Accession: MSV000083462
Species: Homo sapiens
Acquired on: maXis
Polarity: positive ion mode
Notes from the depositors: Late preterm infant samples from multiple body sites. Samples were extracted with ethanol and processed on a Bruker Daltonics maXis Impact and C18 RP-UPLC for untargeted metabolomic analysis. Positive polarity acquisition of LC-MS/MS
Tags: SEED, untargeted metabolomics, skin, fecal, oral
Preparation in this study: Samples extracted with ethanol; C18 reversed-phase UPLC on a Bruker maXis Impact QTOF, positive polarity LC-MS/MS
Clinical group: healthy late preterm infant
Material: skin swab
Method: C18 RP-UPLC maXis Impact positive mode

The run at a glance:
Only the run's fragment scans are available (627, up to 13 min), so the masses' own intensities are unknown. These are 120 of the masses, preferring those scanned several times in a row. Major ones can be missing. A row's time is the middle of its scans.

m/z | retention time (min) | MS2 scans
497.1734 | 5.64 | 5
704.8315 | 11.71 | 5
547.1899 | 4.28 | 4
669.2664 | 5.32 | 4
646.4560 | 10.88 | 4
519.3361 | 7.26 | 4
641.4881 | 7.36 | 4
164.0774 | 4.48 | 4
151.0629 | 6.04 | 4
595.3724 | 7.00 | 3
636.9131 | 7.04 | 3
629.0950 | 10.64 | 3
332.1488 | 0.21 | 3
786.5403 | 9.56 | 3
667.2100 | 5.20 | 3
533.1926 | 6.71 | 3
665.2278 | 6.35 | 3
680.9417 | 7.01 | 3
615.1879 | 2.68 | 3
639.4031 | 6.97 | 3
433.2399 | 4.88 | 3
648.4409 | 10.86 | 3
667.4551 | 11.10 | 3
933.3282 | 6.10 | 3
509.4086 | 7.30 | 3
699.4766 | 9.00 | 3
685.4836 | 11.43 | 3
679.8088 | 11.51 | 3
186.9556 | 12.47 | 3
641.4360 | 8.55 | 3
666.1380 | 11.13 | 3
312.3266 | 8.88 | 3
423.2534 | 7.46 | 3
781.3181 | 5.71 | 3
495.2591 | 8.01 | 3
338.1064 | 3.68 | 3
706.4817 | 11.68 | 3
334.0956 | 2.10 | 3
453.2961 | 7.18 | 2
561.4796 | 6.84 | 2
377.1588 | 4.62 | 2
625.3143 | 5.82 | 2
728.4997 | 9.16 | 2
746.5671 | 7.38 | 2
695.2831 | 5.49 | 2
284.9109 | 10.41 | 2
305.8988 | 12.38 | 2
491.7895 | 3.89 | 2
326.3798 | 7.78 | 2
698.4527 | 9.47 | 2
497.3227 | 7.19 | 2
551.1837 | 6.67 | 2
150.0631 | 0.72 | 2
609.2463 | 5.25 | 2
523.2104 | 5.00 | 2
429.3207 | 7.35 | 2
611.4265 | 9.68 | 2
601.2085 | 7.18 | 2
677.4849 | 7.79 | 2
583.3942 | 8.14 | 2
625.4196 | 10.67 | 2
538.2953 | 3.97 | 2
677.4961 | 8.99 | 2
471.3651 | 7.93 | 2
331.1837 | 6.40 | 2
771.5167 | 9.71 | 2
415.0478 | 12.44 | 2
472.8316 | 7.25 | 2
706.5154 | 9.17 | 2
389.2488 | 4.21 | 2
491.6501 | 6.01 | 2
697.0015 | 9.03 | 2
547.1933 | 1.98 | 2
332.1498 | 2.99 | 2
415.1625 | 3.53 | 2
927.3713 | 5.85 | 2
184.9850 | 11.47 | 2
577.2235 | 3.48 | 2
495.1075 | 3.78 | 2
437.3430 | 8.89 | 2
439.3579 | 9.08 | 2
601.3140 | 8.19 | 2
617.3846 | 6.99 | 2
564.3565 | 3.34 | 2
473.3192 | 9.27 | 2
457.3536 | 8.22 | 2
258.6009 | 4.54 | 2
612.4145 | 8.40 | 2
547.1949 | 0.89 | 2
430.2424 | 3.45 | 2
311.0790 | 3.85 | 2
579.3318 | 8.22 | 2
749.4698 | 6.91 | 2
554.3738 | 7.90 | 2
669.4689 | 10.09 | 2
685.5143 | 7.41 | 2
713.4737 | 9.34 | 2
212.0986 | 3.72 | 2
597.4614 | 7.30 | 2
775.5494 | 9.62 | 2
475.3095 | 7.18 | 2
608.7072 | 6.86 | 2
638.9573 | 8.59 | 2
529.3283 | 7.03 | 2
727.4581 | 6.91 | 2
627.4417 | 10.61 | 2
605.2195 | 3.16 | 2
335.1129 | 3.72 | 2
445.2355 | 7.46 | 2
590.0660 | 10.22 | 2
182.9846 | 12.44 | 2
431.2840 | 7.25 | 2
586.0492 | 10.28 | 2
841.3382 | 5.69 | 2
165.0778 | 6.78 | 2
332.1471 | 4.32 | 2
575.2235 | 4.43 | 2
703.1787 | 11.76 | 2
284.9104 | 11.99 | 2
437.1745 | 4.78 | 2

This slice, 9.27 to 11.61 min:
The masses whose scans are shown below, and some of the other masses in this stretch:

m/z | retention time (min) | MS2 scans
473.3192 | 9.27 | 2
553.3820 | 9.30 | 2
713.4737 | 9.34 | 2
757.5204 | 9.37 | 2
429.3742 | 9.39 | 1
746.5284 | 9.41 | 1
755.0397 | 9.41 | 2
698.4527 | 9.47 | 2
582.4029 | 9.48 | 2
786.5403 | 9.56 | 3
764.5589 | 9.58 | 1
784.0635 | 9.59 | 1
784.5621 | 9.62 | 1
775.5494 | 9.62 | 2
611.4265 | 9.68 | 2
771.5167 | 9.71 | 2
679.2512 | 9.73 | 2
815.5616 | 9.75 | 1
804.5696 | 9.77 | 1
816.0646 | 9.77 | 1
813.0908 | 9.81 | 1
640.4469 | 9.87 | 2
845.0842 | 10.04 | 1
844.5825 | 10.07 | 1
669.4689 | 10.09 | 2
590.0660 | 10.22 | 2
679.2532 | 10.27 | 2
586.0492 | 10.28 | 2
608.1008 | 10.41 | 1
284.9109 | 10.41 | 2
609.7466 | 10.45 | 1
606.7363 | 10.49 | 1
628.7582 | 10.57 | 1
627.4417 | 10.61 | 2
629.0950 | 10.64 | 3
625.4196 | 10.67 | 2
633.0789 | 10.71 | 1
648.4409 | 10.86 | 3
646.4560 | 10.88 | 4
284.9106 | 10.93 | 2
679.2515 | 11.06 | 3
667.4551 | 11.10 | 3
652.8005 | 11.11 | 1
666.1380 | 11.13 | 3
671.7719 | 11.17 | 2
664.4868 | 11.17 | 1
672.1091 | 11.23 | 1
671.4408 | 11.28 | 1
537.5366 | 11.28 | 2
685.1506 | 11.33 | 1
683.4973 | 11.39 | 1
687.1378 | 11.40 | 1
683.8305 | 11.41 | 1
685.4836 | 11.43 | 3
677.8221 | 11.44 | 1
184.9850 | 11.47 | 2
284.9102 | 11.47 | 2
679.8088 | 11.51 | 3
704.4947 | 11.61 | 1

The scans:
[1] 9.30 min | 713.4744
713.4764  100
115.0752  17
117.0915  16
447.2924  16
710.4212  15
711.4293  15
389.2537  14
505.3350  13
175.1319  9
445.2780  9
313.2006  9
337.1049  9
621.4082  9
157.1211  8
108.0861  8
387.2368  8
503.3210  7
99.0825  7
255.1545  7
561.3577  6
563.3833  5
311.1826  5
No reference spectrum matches. No formula scored well. Fragments with one fitting formula: 99.0825 C6H11O+.

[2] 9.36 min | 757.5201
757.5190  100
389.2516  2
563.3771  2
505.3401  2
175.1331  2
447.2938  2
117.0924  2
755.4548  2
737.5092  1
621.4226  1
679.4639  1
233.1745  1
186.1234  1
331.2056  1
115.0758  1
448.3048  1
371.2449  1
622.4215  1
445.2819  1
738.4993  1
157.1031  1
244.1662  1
Best ion formula, uncertain: C42H75N2NaO6P+. This ion alone may not settle the call.
Peaks: 115.0758: C6H11O2+; 117.0924: C6H13O2+; 157.1031: C12H13+; 175.1331: C9H19O3+; 244.1662: C14H23NNaO+; 757.5190: C42H75N2NaO6P+ (precursor)

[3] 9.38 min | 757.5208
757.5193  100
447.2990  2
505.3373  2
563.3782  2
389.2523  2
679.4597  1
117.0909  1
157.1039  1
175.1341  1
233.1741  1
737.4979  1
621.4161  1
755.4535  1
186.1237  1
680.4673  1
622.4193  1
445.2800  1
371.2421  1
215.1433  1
Best ion formula, uncertain: C42H75N2NaO6P+. This ion alone may not settle the call.
Peaks: 117.0909: C6H13O2+; 186.1237: C11H17NNa+; 757.5193: C42H75N2NaO6P+ (precursor)

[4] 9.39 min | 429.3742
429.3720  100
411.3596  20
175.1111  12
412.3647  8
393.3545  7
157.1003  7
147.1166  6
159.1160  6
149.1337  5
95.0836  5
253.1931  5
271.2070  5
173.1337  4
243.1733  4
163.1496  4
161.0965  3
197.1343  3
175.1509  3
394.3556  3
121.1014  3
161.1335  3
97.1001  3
Likely formula C29H48O2 ([M+H]+, ion C29H49O2+).
Peaks: 97.1001: C7H13+; 121.1014: C9H13+; 147.1166: C11H15+; 149.1337: C11H17+; 157.1003: C12H13+; 159.1160: C12H15+; 161.0965: C11H13O+; 161.1335: C12H17+; 163.1496: C12H19+; 173.1337: C13H17+; 175.1111: C12H15O+; 197.1343: C15H17+; 243.1733: C17H23O+; 271.2070: C19H27O+; 393.3545: C29H45+ (loss of 2 H2O); 411.3596: C29H47O+ (loss of H2O); 429.3720: C29H49O2+ (precursor)
Chance of each structure for C29H48O2 [M+H]+: CCC(CCC(C)C1CCC2C3C(=O)C=C4CC(O)CCC4(C)C3CCC12C)C(C)C, p=0.12; CCC(CCC(C)C1CCC2C3C(C=O)=C4CC(O)CCC4(C)C3CCC12C)C(C)C, p=0.08; Stigmastane-3,6-dione, CCC(CCC(C)C1CCC2C3CC(=O)C4CC(=O)CCC4(C)C3CCC12C)C(C)C, p=0.04; something else, p=0.76

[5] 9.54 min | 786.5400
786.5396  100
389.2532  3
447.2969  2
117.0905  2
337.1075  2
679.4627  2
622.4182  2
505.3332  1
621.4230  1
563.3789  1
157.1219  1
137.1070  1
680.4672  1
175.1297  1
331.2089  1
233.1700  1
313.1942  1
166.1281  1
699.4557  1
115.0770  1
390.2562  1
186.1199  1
Best ion formula, uncertain: C44H78NNaO7P+. This ion alone may not settle the call.

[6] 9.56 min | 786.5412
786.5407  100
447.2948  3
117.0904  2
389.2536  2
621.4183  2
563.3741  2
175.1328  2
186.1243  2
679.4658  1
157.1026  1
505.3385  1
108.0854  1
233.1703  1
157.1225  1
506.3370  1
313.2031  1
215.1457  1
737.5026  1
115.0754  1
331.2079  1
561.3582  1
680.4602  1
Best ion formula, uncertain: C44H78NNaO7P+. This ion alone may not settle the call.
Peaks: 115.0754: C6H11O2+; 117.0904: C6H13O2+; 157.1026: C12H13+; 157.1225: C9H17O2+; 175.1328: C9H19O3+; 186.1243: C11H17NNa+; 215.1457: C15H19O+; 786.5407: C44H78NNaO7P+ (precursor)

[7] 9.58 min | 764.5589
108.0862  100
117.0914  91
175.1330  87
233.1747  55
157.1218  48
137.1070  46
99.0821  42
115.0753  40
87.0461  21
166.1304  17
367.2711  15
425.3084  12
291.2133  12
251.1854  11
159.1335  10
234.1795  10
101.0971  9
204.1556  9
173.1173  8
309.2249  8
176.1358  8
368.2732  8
Best ion formula, uncertain: C44H79NO7P+. A better scan would help confirm this.
Peaks: 87.0461: C4H7O2+; 99.0821: C6H11O+; 101.0971: C6H13O+; 115.0753: C6H11O2+; 117.0914: C6H13O2+; 157.1218: C9H17O2+; 173.1173: C9H17O3+; 175.1330: C9H19O3+; 233.1747: C12H25O4+; 291.2133: C22H27+

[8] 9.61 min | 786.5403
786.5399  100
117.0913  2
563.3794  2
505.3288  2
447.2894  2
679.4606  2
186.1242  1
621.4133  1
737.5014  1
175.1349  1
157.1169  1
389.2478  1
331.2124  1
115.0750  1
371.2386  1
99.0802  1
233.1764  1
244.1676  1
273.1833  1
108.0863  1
Probably PC O-36:6, C44H78NO7P, as [M+Na]+. This ion alone may not settle the call.
Peaks: 99.0802: C6H11O+; 115.0750: C6H11O2+; 117.0913: C6H13O2+; 175.1349: C9H19O3+; 186.1242: C11H17NNa+; 233.1764: C12H25O4+; 786.5399: C44H78NNaO7P+ (precursor)

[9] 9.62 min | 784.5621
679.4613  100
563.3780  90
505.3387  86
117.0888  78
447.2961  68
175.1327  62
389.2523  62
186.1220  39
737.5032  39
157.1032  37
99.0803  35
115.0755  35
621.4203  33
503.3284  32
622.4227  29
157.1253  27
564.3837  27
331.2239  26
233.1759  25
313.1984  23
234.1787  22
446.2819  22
Best ion formula, uncertain: C44H83NO6PS+. A better scan would help confirm this.

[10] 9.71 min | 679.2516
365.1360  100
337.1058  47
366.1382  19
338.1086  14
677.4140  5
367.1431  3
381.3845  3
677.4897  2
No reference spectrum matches. Formula candidates: C40H39O10+, score 0.16; C38H40NaO10+, score 0.08.

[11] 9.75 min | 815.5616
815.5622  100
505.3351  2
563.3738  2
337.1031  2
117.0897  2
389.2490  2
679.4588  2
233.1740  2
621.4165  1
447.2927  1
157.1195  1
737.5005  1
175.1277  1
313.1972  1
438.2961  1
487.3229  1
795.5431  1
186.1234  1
Best ion formula, uncertain: C46H81NaO8P+. This ion alone may not settle the call.
Peaks: 117.0897: C6H13O2+; 233.1740: C12H25O4+; 815.5622: C46H81NaO8P+ (precursor)

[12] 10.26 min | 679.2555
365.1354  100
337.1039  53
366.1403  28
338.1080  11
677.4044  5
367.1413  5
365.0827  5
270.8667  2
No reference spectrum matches. Formula candidates: C33H43O15+, score 0.18; C40H39O10+, score 0.10; C31H44NaO15+, score 0.10.

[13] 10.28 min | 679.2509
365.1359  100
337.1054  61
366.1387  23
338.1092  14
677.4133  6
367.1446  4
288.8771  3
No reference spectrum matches. Formula candidates: C40H39O10+, score 0.10; C38H40NaO10+, score 0.10.

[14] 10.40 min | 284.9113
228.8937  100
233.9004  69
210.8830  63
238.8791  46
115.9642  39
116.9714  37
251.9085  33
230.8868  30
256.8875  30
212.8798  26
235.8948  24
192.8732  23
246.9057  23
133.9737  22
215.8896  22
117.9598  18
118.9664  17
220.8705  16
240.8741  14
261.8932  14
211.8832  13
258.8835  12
Reads as inorganic or metal-containing ion.

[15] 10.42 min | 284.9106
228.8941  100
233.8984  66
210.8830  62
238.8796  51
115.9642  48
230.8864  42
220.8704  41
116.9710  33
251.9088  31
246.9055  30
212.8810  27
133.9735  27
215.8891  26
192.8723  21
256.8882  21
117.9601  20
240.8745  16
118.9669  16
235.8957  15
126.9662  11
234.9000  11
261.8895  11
Reads as inorganic or metal-containing ion.

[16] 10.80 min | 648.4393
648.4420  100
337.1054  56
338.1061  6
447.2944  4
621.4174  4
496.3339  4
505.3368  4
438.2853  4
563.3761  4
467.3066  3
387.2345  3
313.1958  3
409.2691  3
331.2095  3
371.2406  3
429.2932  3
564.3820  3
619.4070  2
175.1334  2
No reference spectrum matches. Formula candidates: C37H63NO6P+, score 0.10.

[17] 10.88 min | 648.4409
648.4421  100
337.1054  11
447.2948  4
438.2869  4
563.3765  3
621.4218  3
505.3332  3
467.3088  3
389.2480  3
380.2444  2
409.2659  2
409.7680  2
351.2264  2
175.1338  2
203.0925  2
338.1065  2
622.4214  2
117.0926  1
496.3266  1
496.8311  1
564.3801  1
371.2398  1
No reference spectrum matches. Formula candidates: C37H63NO6P+, score 0.09.

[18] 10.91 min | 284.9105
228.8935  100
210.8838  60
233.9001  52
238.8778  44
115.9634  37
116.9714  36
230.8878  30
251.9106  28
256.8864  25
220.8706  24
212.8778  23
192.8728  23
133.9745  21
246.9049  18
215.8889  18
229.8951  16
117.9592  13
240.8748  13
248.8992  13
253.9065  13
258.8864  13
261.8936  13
Reads as inorganic or metal-containing ion.

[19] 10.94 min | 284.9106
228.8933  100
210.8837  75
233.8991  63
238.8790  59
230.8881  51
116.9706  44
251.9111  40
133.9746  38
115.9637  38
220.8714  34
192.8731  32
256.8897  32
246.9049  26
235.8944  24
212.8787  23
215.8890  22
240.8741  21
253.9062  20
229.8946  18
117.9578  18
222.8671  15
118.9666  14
Reads as inorganic or metal-containing ion.

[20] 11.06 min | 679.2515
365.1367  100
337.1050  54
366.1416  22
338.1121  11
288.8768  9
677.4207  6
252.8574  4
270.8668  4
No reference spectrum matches. No formula scored well.

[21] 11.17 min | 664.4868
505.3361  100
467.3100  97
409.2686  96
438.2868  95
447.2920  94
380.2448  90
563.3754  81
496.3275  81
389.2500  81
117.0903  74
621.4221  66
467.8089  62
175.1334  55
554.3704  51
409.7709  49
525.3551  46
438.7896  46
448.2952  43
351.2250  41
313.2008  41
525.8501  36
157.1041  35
Best ion formula, uncertain: C35H71NO8P+. This ion alone may not settle the call.

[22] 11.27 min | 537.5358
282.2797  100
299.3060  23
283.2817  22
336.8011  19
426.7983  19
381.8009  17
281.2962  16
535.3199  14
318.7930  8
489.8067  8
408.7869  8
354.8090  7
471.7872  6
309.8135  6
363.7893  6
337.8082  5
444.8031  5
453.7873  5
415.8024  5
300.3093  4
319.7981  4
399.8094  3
[M+H]+ of C34H68N2O2; a weak lead is N-[2-(hexadecanoylamino)ethyl]hexadecanamide, CCCCCCCCCCCCCCCC(=O)NCCNC(=O)CCCCCCCCCCCCCCC or something close to it. Class: Fatty Acyls.
Peaks: 281.2962: C18H37N2+; 282.2797: C18H36NO+; 299.3060: C18H39N2O+

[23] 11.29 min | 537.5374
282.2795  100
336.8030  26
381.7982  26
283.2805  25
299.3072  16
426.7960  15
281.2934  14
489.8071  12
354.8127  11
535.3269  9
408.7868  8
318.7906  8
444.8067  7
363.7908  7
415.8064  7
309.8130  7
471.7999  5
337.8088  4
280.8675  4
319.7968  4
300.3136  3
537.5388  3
[M+H]+ of C34H68N2O2; a weak lead is N-[2-(hexadecanoylamino)ethyl]hexadecanamide, CCCCCCCCCCCCCCCC(=O)NCCNC(=O)CCCCCCCCCCCCCCC or something close to it. Class: Fatty Acyls.
Peaks: 281.2934: C18H37N2+; 282.2795: C18H36NO+; 299.3072: C18H39N2O+; 537.5388: C34H69N2O2+ (precursor)

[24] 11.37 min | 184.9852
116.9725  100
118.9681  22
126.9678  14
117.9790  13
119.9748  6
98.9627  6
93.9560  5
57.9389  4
Reads as inorganic or metal-containing ion.

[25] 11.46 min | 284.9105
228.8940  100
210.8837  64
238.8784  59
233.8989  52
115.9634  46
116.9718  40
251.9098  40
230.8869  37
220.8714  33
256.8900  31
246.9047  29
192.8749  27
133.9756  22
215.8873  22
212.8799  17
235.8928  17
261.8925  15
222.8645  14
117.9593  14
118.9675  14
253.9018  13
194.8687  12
Reads as inorganic or metal-containing ion.

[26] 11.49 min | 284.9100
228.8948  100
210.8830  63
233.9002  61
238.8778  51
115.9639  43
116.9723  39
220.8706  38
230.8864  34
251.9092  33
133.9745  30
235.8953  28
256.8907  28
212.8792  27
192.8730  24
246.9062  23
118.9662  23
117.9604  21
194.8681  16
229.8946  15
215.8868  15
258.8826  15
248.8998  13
Reads as inorganic or metal-containing ion.

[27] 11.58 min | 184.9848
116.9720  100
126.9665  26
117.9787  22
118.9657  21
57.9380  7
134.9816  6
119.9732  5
Reads as inorganic or metal-containing ion.

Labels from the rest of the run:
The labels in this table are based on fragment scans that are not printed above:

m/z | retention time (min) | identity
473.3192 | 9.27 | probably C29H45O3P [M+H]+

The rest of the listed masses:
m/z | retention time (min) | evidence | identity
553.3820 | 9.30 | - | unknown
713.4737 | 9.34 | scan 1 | unknown
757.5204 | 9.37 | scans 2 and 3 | tentatively C42H75N2NaO6P+
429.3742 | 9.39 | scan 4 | probably C29H48O2 [M+H]+
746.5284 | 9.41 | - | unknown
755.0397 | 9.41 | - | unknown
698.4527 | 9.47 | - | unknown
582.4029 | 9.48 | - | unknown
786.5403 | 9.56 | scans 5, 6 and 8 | likely PC O-36:6, C44H78NO7P [M+Na]+
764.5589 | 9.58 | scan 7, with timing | probably [M+H]+ of the molecule that gives 786.5403 (likely PC O-36:6)
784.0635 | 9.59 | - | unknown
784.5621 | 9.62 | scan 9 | tentatively C44H83NO6PS+
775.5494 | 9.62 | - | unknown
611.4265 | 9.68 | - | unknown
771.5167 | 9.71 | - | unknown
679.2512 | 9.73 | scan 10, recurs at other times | unknown (perhaps background, or a peak's tail)
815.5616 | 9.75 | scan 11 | tentatively C46H81NaO8P+
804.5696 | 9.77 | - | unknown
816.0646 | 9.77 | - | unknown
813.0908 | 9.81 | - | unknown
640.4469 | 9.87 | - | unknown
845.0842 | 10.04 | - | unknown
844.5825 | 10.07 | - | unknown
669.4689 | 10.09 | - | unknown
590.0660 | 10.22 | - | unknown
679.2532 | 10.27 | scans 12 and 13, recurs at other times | unknown (perhaps background, or a peak's tail)
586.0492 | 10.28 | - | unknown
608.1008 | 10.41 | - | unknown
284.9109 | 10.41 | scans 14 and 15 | probably an inorganic or metal-containing ion
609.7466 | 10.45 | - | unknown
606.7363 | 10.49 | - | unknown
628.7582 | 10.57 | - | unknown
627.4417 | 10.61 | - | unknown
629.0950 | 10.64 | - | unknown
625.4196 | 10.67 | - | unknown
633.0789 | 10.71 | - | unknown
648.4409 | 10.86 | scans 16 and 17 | unknown
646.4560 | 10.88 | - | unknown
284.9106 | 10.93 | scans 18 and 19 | probably an inorganic or metal-containing ion
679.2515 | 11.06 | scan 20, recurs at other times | unknown (perhaps background, or a peak's tail)
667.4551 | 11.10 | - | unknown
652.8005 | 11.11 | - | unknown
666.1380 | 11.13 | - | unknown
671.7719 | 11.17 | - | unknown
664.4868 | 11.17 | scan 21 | tentatively C35H71NO8P+
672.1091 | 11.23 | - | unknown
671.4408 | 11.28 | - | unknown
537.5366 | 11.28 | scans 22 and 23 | tentatively N-[2-(hexadecanoylamino)ethyl]hexadecanamide or an isomer, C34H68N2O2 [M+H]+, usually a lab contaminant
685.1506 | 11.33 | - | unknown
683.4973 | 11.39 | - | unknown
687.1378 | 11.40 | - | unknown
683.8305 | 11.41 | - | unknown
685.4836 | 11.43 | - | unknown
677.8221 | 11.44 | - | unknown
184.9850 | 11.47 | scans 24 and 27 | probably an inorganic or metal-containing ion
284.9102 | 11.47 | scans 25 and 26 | probably an inorganic or metal-containing ion
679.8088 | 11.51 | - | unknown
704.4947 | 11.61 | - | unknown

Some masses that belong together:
- At 9.56 min, 2 masses probably come from one molecule, likely PC O-36:6 (C44H78NO7P): 786.5403 [M+Na]+ and 764.5589 [M+H]+.